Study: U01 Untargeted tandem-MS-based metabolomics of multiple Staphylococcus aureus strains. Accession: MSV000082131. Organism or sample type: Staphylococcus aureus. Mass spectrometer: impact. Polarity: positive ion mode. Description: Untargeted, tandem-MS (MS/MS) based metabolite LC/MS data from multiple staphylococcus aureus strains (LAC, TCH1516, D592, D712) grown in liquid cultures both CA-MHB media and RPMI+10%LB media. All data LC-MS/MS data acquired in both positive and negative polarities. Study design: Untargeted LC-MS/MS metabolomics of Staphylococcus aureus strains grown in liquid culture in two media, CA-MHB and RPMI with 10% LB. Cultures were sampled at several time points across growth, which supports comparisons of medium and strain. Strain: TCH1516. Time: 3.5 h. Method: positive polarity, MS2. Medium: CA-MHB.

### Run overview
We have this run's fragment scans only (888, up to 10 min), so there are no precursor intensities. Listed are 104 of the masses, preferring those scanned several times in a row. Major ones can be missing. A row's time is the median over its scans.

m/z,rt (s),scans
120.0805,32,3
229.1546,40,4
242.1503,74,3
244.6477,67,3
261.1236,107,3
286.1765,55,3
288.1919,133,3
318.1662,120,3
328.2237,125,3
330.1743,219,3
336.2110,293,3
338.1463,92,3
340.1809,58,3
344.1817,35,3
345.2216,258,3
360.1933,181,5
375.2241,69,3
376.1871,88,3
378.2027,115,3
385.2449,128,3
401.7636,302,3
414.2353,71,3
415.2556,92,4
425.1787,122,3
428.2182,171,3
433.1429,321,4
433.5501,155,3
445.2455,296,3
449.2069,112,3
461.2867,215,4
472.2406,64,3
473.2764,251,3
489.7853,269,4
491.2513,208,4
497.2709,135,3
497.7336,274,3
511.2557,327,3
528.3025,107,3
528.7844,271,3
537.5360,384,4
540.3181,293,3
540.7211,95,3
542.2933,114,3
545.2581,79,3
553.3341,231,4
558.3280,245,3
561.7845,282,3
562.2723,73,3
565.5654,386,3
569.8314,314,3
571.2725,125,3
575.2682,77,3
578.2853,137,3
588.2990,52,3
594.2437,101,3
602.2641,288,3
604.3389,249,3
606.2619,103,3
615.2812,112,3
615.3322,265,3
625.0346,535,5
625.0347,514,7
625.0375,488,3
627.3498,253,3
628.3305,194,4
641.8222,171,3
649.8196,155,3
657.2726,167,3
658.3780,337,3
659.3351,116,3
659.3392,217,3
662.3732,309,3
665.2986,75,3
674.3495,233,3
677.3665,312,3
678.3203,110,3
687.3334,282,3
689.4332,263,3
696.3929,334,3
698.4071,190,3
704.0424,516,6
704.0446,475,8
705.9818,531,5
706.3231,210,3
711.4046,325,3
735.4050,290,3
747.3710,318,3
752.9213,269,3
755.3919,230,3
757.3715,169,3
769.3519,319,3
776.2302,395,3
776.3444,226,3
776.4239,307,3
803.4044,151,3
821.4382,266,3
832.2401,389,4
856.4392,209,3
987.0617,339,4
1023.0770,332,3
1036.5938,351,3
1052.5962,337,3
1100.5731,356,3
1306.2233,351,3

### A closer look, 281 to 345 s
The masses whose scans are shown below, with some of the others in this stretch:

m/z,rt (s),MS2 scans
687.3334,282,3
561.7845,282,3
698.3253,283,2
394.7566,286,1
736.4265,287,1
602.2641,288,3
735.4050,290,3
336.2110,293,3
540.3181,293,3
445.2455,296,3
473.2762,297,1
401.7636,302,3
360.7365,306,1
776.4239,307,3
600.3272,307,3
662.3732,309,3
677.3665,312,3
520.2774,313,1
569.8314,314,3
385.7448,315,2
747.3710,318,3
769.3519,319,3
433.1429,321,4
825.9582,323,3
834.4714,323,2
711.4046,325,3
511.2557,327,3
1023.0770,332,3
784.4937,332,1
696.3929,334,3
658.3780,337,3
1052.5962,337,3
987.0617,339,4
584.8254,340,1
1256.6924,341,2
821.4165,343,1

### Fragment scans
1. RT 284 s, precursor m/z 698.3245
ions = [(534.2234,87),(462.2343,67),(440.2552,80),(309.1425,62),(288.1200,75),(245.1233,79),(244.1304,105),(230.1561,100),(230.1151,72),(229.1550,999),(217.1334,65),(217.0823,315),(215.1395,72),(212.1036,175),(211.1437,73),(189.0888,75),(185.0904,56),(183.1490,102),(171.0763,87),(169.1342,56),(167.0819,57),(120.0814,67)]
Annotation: Small ions: 169.1342 C9H17N2O+, 120.0814 C8H10N+.

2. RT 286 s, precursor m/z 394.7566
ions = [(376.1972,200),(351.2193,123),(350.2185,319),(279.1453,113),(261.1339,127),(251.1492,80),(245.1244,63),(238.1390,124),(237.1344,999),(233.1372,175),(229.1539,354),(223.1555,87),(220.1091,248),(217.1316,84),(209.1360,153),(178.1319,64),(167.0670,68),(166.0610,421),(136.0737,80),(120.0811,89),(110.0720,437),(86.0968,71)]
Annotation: Small ions: 120.0811 C8H10N+, 86.0968 C5H12N+.

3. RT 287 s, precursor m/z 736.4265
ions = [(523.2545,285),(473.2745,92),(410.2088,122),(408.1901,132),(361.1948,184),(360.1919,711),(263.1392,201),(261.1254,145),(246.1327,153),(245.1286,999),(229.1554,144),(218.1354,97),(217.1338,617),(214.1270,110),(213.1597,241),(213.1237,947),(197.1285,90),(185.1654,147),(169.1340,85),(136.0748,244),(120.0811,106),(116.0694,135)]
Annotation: Small ions: 120.0811 C8H10N+, 116.0694 C5H10NO2+.

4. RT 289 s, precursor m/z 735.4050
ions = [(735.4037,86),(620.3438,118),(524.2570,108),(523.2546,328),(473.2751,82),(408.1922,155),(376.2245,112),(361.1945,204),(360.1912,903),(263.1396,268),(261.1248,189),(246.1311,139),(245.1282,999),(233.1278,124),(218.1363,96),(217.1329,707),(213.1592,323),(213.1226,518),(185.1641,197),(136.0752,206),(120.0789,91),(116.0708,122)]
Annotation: Tentatively CC(C)CC(N)C(=O)NC(C(=O)NC(Cc1ccc(O)cc1)C(=O)N1CCCC1C(=O)NC(Cc1ccccc1)C(=O)N1CCCC1C(=O)O)C(C)C or a related isomer (C39H54N6O8, [M+H]+). Class: Polypeptides.
Fragment ions:
735.4037 C39H55N6O8+ precursor
620.3438 C34H46N5O6+
360.1912 C19H26N3O4+
263.1396 C14H19N2O3+
245.1282 C14H17N2O2+
233.1278 C13H17N2O2+
217.1329 C13H17N2O+
213.1592 C11H21N2O2+
213.1226 C10H17N2O3+
185.1641 C10H21N2O+
136.0752 C8H10NO+
116.0708 C5H10NO2+
Chance of each structure for C39H54N6O8 [M+H]+:
38% CC(C)CC(N)C(=O)NC(C(=O)NC(Cc1ccc(O)cc1)C(=O)N1CCCC1C(=O)NC(Cc1ccccc1)C(=O)N1CCCC1C(=O)O)C(C)C
3% CCC(C)C(NC(=O)C(N)C(C)C)C(=O)NC(Cc1ccc(O)cc1)C(=O)N1CCCC1C(=O)NC(Cc1ccccc1)C(=O)N1CCCC1C(=O)O (in silico)
59% something else

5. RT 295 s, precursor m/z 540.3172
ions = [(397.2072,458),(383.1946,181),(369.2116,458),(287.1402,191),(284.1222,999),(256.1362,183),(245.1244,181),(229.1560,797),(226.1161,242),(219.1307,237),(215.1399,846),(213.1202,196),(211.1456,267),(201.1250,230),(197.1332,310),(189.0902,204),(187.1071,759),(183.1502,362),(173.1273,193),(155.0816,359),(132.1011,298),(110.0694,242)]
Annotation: No annotation.

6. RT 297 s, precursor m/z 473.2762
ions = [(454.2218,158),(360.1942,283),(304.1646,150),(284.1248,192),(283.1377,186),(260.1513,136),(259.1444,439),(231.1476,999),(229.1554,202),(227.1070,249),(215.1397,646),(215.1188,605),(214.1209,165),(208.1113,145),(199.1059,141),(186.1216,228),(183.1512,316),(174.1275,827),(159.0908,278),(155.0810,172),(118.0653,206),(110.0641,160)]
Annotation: Tentative composition C25H37N4O5+. A better scan would help confirm this.
Fragment ions:
304.1646 C16H22N3O3+
284.1248 C12H18N3O5+
283.1377 C12H19N4O4+
259.1444 C15H19N2O2+
231.1476 C14H19N2O+
229.1554 C11H21N2O3+
227.1070 C15H15O2+
215.1397 C10H19N2O3+
215.1188 C13H15N2O+
208.1113 C15H14N+
199.1059 C9H15N2O3+
174.1275 C12H16N+
159.0908 C10H11N2+
155.0810 C7H11N2O2+
118.0653 C8H8N+

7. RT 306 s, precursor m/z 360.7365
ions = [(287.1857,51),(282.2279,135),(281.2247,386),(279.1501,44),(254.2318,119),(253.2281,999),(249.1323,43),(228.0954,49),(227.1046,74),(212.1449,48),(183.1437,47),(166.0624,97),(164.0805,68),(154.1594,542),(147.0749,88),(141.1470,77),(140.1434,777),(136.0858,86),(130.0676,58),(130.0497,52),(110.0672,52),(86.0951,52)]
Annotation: Small ions: 154.1594 C10H20N+, 147.0749 C5H11N2O3+, 140.1434 C9H18N+, 130.0497 C5H8NO3+, 86.0951 C5H12N+.

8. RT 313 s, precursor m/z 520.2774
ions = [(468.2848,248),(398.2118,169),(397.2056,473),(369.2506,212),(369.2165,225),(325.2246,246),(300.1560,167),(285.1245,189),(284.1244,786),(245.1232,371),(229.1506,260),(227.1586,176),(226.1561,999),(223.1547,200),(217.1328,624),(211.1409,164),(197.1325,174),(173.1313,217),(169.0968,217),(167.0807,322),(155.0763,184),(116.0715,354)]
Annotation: Small ions: 116.0715 C5H10NO2+.

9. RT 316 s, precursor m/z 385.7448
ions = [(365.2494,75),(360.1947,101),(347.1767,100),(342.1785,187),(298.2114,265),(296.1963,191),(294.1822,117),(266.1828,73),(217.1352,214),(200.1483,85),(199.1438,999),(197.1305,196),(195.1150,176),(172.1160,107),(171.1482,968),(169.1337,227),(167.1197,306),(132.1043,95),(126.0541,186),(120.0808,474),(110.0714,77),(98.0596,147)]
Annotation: Small ions: 120.0808 C8H10N+. Commonly read as 120.0808 (phenylalanine immonium), though other structures fit.

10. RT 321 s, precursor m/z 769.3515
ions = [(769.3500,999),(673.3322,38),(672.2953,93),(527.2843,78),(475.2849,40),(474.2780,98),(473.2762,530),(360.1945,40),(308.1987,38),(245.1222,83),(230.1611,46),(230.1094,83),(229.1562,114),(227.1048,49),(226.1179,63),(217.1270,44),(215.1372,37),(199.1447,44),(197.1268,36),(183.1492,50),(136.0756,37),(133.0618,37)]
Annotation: Likely formula C39H50N6O9 ([M+Na]+, ion C39H50N6NaO9+). This ion alone may not settle the call.
Fragment ions:
769.3500 C39H50N6NaO9+ precursor
217.1270 C6H18N4NaO3+
183.1492 C10H19N2O+
136.0756 C8H10NO+

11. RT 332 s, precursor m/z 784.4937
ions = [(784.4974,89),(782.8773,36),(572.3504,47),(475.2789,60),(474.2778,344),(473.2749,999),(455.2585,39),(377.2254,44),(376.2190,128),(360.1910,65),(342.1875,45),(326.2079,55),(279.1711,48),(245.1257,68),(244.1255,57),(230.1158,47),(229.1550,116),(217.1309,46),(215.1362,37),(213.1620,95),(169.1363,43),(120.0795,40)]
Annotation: Likely formula C41H65N7O8 ([M+H]+, ion C41H66N7O8+).
Fragment ions:
784.4974 C41H66N7O8+ precursor
376.2190 C15H30N5O6+
279.1711 C15H23N2O3+
244.1255 C5H18N5O6+
229.1550 C11H21N2O3+
213.1620 C16H21+

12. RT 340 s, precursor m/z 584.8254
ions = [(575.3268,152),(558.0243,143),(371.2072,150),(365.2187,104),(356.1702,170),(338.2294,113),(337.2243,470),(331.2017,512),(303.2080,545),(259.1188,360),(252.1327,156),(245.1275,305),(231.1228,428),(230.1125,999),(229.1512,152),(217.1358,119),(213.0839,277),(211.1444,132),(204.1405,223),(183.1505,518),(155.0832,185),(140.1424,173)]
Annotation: Small ions: 140.1424 C9H18N+.

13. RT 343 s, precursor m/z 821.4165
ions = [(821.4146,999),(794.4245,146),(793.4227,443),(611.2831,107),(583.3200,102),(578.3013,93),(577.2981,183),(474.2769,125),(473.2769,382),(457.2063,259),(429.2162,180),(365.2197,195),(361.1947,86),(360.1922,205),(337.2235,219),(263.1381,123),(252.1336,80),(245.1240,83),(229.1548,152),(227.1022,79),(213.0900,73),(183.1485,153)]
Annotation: Likely formula C41H56N8O10 ([M+H]+, ion C41H57N8O10+).
Fragment ions:
821.4146 C41H57N8O10+ precursor
793.4227 C40H57N8O9+ (CO lost)
252.1336 C12H18N3O3+
229.1548 C11H21N2O3+
213.0900 C14H13O2+
183.1485 C10H19N2O+

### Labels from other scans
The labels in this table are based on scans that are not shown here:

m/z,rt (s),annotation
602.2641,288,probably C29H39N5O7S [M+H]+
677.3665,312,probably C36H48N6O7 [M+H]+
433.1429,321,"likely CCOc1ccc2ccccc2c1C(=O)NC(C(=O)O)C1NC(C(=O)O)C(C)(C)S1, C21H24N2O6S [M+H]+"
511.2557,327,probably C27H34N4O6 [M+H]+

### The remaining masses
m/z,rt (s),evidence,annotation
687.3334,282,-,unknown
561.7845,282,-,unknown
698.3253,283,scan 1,unknown
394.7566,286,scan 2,unknown
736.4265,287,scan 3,unknown
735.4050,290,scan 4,"tentatively CC(C)CC(N)C(=O)NC(C(=O)NC(Cc1ccc(O)cc1)C(=O)N1CCCC1C(=O)NC(Cc1ccccc1)C(=O)N1CCCC1C(=O)O)C(C)C or an isomer, C39H54N6O8 [M+H]+"
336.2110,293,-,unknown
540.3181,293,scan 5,unknown
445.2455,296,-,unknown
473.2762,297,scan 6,tentatively C25H37N4O5+
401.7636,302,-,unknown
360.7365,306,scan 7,unknown
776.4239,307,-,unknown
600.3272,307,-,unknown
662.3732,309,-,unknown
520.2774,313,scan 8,unknown
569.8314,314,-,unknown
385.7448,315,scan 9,unknown
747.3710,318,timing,probably [M+H]+ of the molecule that gives 769.3519 (C39H50N6O9)
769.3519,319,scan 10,probably C39H50N6O9 [M+Na]+
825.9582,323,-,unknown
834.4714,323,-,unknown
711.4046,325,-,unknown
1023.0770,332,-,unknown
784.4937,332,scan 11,probably C41H65N7O8 [M+H]+
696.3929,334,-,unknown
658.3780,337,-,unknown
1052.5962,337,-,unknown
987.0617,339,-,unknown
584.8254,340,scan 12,unknown
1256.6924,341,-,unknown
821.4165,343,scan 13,probably C41H56N8O10 [M+H]+

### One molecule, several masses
- At 319 s, 2 masses probably come from one molecule, C39H50N6O9: 769.3519 [M+Na]+ and 747.3710 [M+H]+.